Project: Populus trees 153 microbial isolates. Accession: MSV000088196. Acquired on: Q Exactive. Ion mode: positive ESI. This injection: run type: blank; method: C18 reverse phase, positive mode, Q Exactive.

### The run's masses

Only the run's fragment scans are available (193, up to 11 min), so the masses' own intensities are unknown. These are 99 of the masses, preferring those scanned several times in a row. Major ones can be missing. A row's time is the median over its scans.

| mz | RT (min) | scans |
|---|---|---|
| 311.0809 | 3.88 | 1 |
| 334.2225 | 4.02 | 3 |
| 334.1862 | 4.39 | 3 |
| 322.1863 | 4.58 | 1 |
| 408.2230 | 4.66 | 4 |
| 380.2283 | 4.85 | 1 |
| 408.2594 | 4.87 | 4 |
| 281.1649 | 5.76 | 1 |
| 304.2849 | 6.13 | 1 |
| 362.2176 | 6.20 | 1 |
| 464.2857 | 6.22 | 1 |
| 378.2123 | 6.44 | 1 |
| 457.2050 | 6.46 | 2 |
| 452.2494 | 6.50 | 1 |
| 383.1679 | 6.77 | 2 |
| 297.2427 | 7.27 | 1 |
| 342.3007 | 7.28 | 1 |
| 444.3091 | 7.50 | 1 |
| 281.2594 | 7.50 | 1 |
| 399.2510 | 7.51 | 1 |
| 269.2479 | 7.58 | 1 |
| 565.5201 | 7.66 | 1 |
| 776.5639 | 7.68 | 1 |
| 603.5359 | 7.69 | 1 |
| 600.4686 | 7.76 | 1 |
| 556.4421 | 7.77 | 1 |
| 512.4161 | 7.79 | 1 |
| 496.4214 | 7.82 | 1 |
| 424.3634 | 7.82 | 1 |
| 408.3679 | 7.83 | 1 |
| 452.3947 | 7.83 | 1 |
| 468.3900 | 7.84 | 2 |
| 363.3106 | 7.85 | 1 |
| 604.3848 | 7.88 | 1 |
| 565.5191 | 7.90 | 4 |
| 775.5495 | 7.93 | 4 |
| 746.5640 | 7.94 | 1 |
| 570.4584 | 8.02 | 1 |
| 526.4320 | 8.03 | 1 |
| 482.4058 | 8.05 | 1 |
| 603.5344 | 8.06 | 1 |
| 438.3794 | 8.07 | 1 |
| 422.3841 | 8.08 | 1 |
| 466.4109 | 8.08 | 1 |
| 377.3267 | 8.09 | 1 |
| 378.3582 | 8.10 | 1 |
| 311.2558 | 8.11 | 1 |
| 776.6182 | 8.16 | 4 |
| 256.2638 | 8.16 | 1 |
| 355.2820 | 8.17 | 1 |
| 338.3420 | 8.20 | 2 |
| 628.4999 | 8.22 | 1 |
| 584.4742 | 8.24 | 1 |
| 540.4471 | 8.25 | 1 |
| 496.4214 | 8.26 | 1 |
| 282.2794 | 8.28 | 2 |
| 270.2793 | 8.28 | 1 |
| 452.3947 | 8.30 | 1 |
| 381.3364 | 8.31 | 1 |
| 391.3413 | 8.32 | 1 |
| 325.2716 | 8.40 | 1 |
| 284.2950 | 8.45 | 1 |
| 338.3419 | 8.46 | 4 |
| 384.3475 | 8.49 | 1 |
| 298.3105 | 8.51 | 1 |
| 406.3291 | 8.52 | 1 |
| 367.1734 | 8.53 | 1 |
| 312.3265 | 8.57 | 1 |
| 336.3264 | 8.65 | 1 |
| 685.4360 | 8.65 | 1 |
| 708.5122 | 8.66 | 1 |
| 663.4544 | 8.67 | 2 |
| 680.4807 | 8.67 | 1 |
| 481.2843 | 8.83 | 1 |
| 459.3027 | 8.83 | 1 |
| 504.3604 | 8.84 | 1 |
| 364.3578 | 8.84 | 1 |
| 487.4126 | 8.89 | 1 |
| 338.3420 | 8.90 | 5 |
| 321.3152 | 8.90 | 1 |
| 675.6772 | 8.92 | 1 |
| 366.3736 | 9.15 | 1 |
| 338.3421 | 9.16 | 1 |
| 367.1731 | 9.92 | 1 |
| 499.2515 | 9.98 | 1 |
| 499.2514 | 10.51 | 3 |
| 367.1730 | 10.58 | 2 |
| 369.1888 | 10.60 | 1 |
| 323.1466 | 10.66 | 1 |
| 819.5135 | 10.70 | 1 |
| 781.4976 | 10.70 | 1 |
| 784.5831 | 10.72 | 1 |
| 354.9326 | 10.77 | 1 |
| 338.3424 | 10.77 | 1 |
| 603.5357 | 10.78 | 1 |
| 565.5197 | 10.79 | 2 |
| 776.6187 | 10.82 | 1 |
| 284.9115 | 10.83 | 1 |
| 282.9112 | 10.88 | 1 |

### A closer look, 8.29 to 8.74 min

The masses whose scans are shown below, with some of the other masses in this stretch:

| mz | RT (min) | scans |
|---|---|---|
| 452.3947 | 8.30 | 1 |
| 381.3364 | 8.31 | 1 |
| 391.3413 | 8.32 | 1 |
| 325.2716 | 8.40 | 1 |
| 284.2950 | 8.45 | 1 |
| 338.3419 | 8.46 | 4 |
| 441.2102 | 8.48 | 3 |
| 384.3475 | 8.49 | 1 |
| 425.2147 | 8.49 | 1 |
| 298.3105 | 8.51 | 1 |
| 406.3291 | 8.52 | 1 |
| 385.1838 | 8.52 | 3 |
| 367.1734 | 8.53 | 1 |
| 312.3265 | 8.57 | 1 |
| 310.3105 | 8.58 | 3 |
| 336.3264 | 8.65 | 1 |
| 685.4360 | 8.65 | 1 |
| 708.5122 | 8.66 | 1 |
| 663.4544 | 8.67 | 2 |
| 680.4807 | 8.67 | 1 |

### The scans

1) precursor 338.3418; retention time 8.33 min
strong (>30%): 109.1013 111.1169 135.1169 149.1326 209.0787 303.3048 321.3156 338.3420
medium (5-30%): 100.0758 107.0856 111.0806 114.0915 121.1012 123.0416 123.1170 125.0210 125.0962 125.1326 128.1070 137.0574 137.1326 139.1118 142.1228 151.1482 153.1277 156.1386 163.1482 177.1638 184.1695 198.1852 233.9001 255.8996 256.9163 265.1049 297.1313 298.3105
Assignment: C22H43NO, [M+H]+: FA 22:1 amide or an isomer (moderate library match). Double-bond position and branching are not determined. Compound class: fatty acid amide.
Annotated peaks: m/z 338.3420 C22H44NO+ (precursor); m/z 321.3156 C22H41O+ (loss of NH3); m/z 303.3048 C22H39+ (loss of H2O + NH3); m/z 198.1852 C12H24NO+; m/z 184.1695 C11H22NO+; m/z 177.1638 C13H21+; m/z 163.1482 C12H19+; m/z 156.1386 C9H18NO+; m/z 153.1277 C10H17O+; m/z 149.1326 C11H17+; m/z 142.1228 C8H16NO+; m/z 139.1118 C9H15O+; m/z 137.1326 C10H17+; m/z 135.1169 C10H15+; m/z 128.1070 C7H14NO+; m/z 125.0962 C8H13O+; m/z 123.1170 C9H15+; m/z 114.0915 C6H12NO+; m/z 111.1169 C8H15+; m/z 109.1013 C8H13+; m/z 107.0856 C8H11+; m/z 100.0758 C5H10NO+

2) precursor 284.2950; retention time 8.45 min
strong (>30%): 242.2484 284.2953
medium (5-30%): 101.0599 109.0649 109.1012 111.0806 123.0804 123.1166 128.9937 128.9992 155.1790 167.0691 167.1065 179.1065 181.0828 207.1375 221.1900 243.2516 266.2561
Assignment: Ion C18H38NO+, likely [M+H]+ of C18H37NO; structure open.

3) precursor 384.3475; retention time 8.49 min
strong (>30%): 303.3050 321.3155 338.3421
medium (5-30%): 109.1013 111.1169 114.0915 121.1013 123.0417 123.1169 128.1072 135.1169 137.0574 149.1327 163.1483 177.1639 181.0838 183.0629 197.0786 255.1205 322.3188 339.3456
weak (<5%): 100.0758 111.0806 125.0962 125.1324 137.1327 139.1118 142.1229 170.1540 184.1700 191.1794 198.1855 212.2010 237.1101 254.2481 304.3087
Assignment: Ion C23H46NO3+, likely [M+H]+ of C23H45NO3; structure open.
Annotated peaks: m/z 338.3421 C22H44NO+ (loss of CH2O2); m/z 321.3155 C22H41O+ (loss of CH5NO2); m/z 303.3050 C22H39+; m/z 254.2481 C16H32NO+; m/z 198.1855 C12H24NO+; m/z 177.1639 C13H21+; m/z 163.1483 C12H19+; m/z 149.1327 C11H17+; m/z 142.1229 C8H16NO+; m/z 139.1118 C9H15O+; m/z 137.1327 C10H17+; m/z 135.1169 C10H15+; m/z 128.1072 C7H14NO+; m/z 125.0962 C8H13O+; m/z 123.1169 C9H15+; m/z 114.0915 C6H12NO+; m/z 111.1169 C8H15+; m/z 111.0806 C7H11O+; m/z 109.1013 C8H13+; m/z 100.0758 C5H10NO+

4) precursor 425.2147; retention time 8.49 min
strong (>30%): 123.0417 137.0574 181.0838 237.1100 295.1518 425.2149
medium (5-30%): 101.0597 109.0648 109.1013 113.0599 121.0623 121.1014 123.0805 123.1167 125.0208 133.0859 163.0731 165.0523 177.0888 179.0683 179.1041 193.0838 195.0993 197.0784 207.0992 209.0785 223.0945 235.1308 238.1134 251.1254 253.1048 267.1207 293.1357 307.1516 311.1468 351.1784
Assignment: Ion C20H34NaO8+, likely [M+Na]+ of C20H34O8; structure open.
Annotated peaks: m/z 425.2149 C20H34NaO8+ (precursor); m/z 351.1784 C17H28NaO6+ (loss of C3H6O2); m/z 311.1468 C14H24NaO6+; m/z 307.1516 C15H24NaO5+; m/z 295.1518 C14H24NaO5+; m/z 293.1357 C14H22NaO5+; m/z 267.1207 C12H20NaO5+; m/z 253.1048 C11H18NaO5+; m/z 251.1254 C12H20NaO4+; m/z 237.1100 C11H18NaO4+; m/z 235.1308 C12H20NaO3+; m/z 223.0945 C10H16NaO4+; m/z 209.0785 C9H14NaO4+; m/z 207.0992 C10H16NaO3+; m/z 197.0784 C8H14NaO4+; m/z 195.0993 C9H16NaO3+; m/z 193.0838 C9H14NaO3+; m/z 181.0838 C8H14NaO3+; m/z 179.1041 C9H16NaO2+; m/z 179.0683 C8H12NaO3+; m/z 177.0888 C9H14NaO2+; m/z 165.0523 C7H10NaO3+; m/z 163.0731 C8H12NaO2+; m/z 137.0574 C6H10NaO2+; m/z 133.0859 C6H13O3+; m/z 125.0208 C4H6NaO3+; m/z 123.1167 C9H15+; m/z 121.0623 C6H10NaO+; m/z 113.0599 C6H9O2+; m/z 109.1013 C8H13+; m/z 109.0648 C7H9O+; m/z 101.0597 C5H9O2+

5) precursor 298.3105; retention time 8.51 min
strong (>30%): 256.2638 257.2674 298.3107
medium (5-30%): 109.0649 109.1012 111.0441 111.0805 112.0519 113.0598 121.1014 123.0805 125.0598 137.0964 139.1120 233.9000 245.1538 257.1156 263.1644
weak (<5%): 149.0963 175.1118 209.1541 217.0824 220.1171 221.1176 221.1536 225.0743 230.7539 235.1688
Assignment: Ion C19H40NO+, likely [M+H]+ of C19H39NO; structure open.
Candidates for C19H39NO [M+H]+, with the chance of each: Hexadecanoic acid propylamide, CCCCCCCCCCCCCCCC(=O)NCCC, p=0.09; Palmitoylisopropylamide, CCCCCCCCCCCCCCCC(=O)NC(C)C, p=0.04; none of these, p=0.87
Annotated peaks: m/z 298.3107 C19H40NO+ (precursor); m/z 256.2638 C16H34NO+ (loss of C3H6); m/z 139.1120 C9H15O+; m/z 111.0805 C7H11O+; m/z 109.1012 C8H13+

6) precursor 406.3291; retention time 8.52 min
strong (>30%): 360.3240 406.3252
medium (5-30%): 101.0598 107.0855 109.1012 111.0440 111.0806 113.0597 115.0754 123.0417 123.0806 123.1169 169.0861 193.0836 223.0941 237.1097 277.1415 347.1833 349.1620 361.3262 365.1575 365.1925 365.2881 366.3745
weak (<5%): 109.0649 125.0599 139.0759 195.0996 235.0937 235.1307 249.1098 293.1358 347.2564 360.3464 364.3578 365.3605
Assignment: Elutes with scan 3, and the two masses fit one molecule, C23H45NO3, as [M+H]+ there and [M+Na]+ here. That would make the ion C23H45NNaO3+.
Annotated peaks: m/z 406.3252 C23H45NNaO3+ (precursor); m/z 360.3240 C22H43NNaO+ (loss of CH2O2); m/z 235.1307 C12H20NaO3+; m/z 195.0996 C9H16NaO3+; m/z 193.0836 C9H14NaO3+; m/z 169.0861 C9H13O3+; m/z 123.1169 C9H15+; m/z 115.0754 C6H11O2+; m/z 113.0597 C6H9O2+; m/z 111.0806 C7H11O+; m/z 111.0440 C6H7O2+; m/z 109.1012 C8H13+; m/z 109.0649 C7H9O+; m/z 107.0855 C8H11+; m/z 101.0598 C5H9O2+

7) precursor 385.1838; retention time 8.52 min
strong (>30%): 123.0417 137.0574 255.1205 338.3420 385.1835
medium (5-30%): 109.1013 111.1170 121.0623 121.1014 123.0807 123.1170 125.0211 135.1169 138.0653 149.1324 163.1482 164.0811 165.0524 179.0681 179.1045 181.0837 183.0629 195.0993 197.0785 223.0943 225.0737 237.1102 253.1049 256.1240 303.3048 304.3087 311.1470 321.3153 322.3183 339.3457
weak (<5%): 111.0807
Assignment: Ion C17H30NaO8+, likely [M+Na]+ of C17H30O8; structure open.
Annotated peaks: m/z 385.1835 C17H30NaO8+ (precursor); m/z 311.1470 C14H24NaO6+ (loss of C3H6O2); m/z 255.1205 C11H20NaO5+; m/z 253.1049 C11H18NaO5+; m/z 237.1102 C11H18NaO4+; m/z 225.0737 C9H14NaO5+; m/z 223.0943 C10H16NaO4+; m/z 197.0785 C8H14NaO4+; m/z 195.0993 C9H16NaO3+; m/z 183.0629 C7H12NaO4+; m/z 181.0837 C8H14NaO3+; m/z 179.1045 C9H16NaO2+; m/z 179.0681 C8H12NaO3+; m/z 165.0524 C7H10NaO3+; m/z 163.1482 C12H19+; m/z 149.1324 C11H17+; m/z 137.0574 C6H10NaO2+; m/z 135.1169 C10H15+; m/z 125.0211 C4H6NaO3+; m/z 123.1170 C9H15+; m/z 121.0623 C6H10NaO+; m/z 111.1170 C8H15+; m/z 111.0807 C7H11O+; m/z 109.1013 C8H13+

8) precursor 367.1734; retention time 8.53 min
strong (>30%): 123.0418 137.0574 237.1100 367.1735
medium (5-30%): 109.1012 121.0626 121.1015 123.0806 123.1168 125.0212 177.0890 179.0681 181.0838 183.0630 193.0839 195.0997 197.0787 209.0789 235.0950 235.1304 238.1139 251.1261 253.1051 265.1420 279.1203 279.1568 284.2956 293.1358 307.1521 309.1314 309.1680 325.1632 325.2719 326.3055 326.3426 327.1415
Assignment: Ion C17H28NaO7+, likely [M+Na]+ of C17H28O7; structure open.
Annotated peaks: m/z 367.1735 C17H28NaO7+ (precursor); m/z 327.1415 C14H24NaO7+ (loss of C3H4); m/z 325.1632 C15H26NaO6+ (loss of C2H2O); m/z 309.1680 C15H26NaO5+ (loss of C2H2O2); m/z 309.1314 C14H22NaO6+ (loss of C3H6O); m/z 307.1521 C15H24NaO5+ (loss of C2H4O2); m/z 293.1358 C14H22NaO5+ (loss of C3H6O2); m/z 279.1568 C14H24NaO4+ (loss of C3H4O3); m/z 279.1203 C13H20NaO5+ (loss of C4H8O2); m/z 265.1420 C13H22NaO4+; m/z 253.1051 C11H18NaO5+; m/z 251.1261 C12H20NaO4+; m/z 237.1100 C11H18NaO4+; m/z 235.1304 C12H20NaO3+; m/z 235.0950 C11H16NaO4+; m/z 209.0789 C9H14NaO4+; m/z 197.0787 C8H14NaO4+; m/z 195.0997 C9H16NaO3+; m/z 193.0839 C9H14NaO3+; m/z 183.0630 C7H12NaO4+; m/z 181.0838 C8H14NaO3+; m/z 179.0681 C8H12NaO3+; m/z 177.0890 C9H14NaO2+; m/z 137.0574 C6H10NaO2+; m/z 125.0212 C4H6NaO3+; m/z 123.1168 C9H15+; m/z 121.0626 C6H10NaO+; m/z 109.1012 C8H13+

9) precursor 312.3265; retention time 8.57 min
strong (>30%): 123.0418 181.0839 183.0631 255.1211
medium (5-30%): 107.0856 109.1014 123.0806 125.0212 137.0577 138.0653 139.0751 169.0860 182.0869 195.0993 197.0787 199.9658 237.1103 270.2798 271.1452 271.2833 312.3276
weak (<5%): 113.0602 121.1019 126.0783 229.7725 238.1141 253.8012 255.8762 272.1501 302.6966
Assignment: Precursor loses C3H6 to 270.2798. Small ions: 109.1014 C8H13+, 107.0856 C8H11+. No confident formula. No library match.

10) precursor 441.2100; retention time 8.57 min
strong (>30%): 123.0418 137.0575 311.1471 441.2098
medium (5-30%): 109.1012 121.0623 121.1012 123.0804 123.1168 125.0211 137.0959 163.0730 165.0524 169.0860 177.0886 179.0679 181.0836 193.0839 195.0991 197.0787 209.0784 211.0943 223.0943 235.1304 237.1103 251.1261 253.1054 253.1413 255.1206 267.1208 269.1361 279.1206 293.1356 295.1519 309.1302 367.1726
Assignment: Ion C20H34NaO9+, likely [M+Na]+ of C20H34O9; structure open.
Annotated peaks: m/z 441.2098 C20H34NaO9+ (precursor); m/z 367.1726 C17H28NaO7+ (loss of C3H6O2); m/z 311.1471 C14H24NaO6+; m/z 309.1302 C14H22NaO6+; m/z 295.1519 C14H24NaO5+; m/z 293.1356 C14H22NaO5+; m/z 279.1206 C13H20NaO5+; m/z 269.1361 C12H22NaO5+; m/z 267.1208 C12H20NaO5+; m/z 255.1206 C11H20NaO5+; m/z 253.1413 C12H22NaO4+; m/z 253.1054 C11H18NaO5+; m/z 251.1261 C12H20NaO4+; m/z 237.1103 C11H18NaO4+; m/z 235.1304 C12H20NaO3+; m/z 223.0943 C10H16NaO4+; m/z 211.0943 C9H16NaO4+; m/z 209.0784 C9H14NaO4+; m/z 197.0787 C8H14NaO4+; m/z 195.0991 C9H16NaO3+; m/z 193.0839 C9H14NaO3+; m/z 181.0836 C8H14NaO3+; m/z 179.0679 C8H12NaO3+; m/z 177.0886 C9H14NaO2+; m/z 169.0860 C9H13O3+; m/z 165.0524 C7H10NaO3+; m/z 163.0730 C8H12NaO2+; m/z 137.0959 C9H13O+; m/z 137.0575 C6H10NaO2+; m/z 125.0211 C4H6NaO3+; m/z 123.1168 C9H15+; m/z 121.0623 C6H10NaO+; m/z 109.1012 C8H13+

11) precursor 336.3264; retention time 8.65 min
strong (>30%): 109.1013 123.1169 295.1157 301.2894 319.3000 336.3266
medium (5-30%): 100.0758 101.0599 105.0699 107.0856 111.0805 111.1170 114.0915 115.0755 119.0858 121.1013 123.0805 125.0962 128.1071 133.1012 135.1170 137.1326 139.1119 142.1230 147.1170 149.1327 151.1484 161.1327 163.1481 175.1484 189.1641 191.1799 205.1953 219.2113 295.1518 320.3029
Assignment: Composition C22H42NO+; not identified further.
Annotated peaks: m/z 336.3266 C22H42NO+ (precursor); m/z 319.3000 C22H39O+ (loss of NH3); m/z 301.2894 C22H37+ (loss of H2O + NH3); m/z 219.2113 C16H27+; m/z 205.1953 C15H25+; m/z 191.1799 C14H23+; m/z 175.1484 C13H19+; m/z 163.1481 C12H19+; m/z 161.1327 C12H17+; m/z 151.1484 C11H19+; m/z 149.1327 C11H17+; m/z 147.1170 C11H15+; m/z 142.1230 C8H16NO+; m/z 139.1119 C9H15O+; m/z 137.1326 C10H17+; m/z 135.1170 C10H15+; m/z 133.1012 C10H13+; m/z 128.1071 C7H14NO+; m/z 125.0962 C8H13O+; m/z 123.1169 C9H15+; m/z 119.0858 C9H11+; m/z 114.0915 C6H12NO+; m/z 111.1170 C8H15+; m/z 111.0805 C7H11O+; m/z 109.1013 C8H13+; m/z 107.0856 C8H11+; m/z 105.0699 C8H9+; m/z 100.0758 C5H10NO+

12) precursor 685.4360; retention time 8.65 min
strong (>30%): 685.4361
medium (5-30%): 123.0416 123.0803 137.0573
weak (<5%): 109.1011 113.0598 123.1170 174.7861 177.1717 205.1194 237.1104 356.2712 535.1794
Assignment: Composition C42H63NaO4P+; not identified further. Another ion of the same compound would help confirm this.

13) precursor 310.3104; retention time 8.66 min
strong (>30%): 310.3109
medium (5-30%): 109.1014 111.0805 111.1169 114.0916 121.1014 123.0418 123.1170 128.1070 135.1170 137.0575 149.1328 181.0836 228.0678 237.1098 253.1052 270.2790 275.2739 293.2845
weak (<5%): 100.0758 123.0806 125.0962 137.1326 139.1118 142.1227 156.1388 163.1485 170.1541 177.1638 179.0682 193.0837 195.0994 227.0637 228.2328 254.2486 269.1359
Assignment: Composition C20H40NO+; not identified further.
Annotated peaks: m/z 310.3109 C20H40NO+ (precursor); m/z 293.2845 C20H37O+ (loss of NH3); m/z 275.2739 C20H35+ (loss of H2O + NH3); m/z 270.2790 C17H36NO+ (loss of C3H4); m/z 254.2486 C16H32NO+ (loss of C4H8); m/z 228.2328 C14H30NO+ (loss of C6H10); m/z 170.1541 C10H20NO+; m/z 163.1485 C12H19+; m/z 156.1388 C9H18NO+; m/z 149.1328 C11H17+; m/z 142.1227 C8H16NO+; m/z 139.1118 C9H15O+; m/z 137.1326 C10H17+; m/z 135.1170 C10H15+; m/z 128.1070 C7H14NO+; m/z 125.0962 C8H13O+; m/z 123.1170 C9H15+; m/z 114.0916 C6H12NO+; m/z 111.1169 C8H15+; m/z 111.0805 C7H11O+; m/z 109.1014 C8H13+; m/z 100.0758 C5H10NO+

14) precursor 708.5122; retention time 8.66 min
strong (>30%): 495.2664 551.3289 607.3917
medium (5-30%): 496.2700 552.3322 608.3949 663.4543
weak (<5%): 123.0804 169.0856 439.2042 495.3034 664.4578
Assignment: Precursor loses C2H7N to 663.4543. Ranked ion formulas (unconfirmed): C44H71NO4P+, score 0.13. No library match.

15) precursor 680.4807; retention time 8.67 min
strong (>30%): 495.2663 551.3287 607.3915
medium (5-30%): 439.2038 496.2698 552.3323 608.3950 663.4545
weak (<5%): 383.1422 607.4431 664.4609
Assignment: Likely Tris(2,4-di-tert-butylphenyl)phosphate, CC(C)(C)c1ccc(OP(=O)(Oc2ccc(C(C)(C)C)cc2C(C)(C)C)Oc2ccc(C(C)(C)C)cc2C(C)(C)C)c(C(C)(C)C)c1 (C42H63O4P, [M+NH4]+). Likely class: Organic phosphoric acids and derivatives.
Candidates for C42H63O4P [M+NH4]+, with the chance of each: Tris(2,4-di-tert-butylphenyl)phosphate, CC(C)(C)c1ccc(OP(=O)(Oc2ccc(C(C)(C)C)cc2C(C)(C)C)Oc2ccc(C(C)(C)C)cc2C(C)(C)C)c(C(C)(C)C)c1, p=0.80; none of these, p=0.20
Annotated peaks: m/z 663.4545 C42H64O4P+ (loss of NH3); m/z 607.3915 C38H56O4P+ (loss of C4H11N); m/z 551.3287 C34H48O4P+; m/z 495.2663 C30H40O4P+; m/z 439.2038 C26H32O4P+

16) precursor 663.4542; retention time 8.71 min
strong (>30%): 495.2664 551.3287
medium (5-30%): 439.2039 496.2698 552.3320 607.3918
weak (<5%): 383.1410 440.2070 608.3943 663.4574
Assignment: Appears at about the same time as scan 15, and together they fit one molecule, C42H63O4P, as [M+NH4]+ there and [M+H]+ here. Level 2: Tris(2,4-di-tert-butylphenyl)phosphate | C42H63O4P | [M+H]+ | CC(C)(C)c1ccc(OP(=O)(Oc2ccc(C(C)(C)C)cc2C(C)(C)C)Oc2ccc(C(C)(C)C)cc2C(C)(C)C)c(C(C)(C)C)c1. (Organic phosphoric acids and derivatives).
Annotated peaks: m/z 663.4574 C42H64O4P+ (precursor); m/z 607.3918 C38H56O4P+ (loss of C4H8); m/z 551.3287 C34H48O4P+; m/z 495.2664 C30H40O4P+; m/z 439.2039 C26H32O4P+; m/z 383.1410 C22H24O4P+

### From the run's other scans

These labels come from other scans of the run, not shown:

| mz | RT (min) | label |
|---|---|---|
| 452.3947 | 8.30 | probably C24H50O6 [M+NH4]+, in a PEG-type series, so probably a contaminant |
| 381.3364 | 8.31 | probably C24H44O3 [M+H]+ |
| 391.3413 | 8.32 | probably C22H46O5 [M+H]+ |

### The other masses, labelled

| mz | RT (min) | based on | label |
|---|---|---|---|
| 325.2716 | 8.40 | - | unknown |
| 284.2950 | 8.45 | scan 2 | probably C18H37NO [M+H]+ |
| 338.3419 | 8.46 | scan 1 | tentatively FA 22:1 amide or an isomer, C22H43NO [M+H]+, usually a lab contaminant |
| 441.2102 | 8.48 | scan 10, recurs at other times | probably C20H34O9 [M+Na]+ (perhaps background, or a peak's tail) |
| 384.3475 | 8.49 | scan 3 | probably C23H45NO3 [M+H]+ |
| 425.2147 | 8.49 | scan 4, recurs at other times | probably C20H34O8 [M+Na]+ (perhaps background, or a peak's tail) |
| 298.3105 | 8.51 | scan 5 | probably C19H39NO [M+H]+ |
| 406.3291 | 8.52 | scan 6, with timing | probably [M+Na]+ of the molecule that gives 384.3475 (C23H45NO3) |
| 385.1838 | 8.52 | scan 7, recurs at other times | probably C17H30O8 [M+Na]+ (perhaps background, or a peak's tail) |
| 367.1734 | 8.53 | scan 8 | probably C17H28O7 [M+Na]+ |
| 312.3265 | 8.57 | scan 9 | unknown |
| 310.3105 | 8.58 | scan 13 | C20H40NO+ |
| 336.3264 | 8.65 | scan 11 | C22H42NO+ |
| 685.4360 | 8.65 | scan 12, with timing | probably [M+Na]+ of the molecule that gives 663.4544 (putatively Tris(2,4-di-tert-butylphenyl)phosphate), usually a lab contaminant |
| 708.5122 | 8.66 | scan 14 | unknown |
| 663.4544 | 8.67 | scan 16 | putatively Tris(2,4-di-tert-butylphenyl)phosphate, C42H63O4P [M+H]+, usually a lab contaminant |
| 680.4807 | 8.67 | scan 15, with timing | probably [M+NH4]+ of the molecule that gives 663.4544 (putatively Tris(2,4-di-tert-butylphenyl)phosphate), usually a lab contaminant |

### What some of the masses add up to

- At 8.49 min, 2 masses probably come from one molecule, C23H45NO3: 384.3475 [M+H]+ and 406.3291 [M+Na]+.
- At 8.67 min, 3 masses probably come from one molecule, putatively Tris(2,4-di-tert-butylphenyl)phosphate (C42H63O4P), usually a lab contaminant: 663.4544 [M+H]+, 685.4360 [M+Na]+ and 680.4807 [M+NH4]+.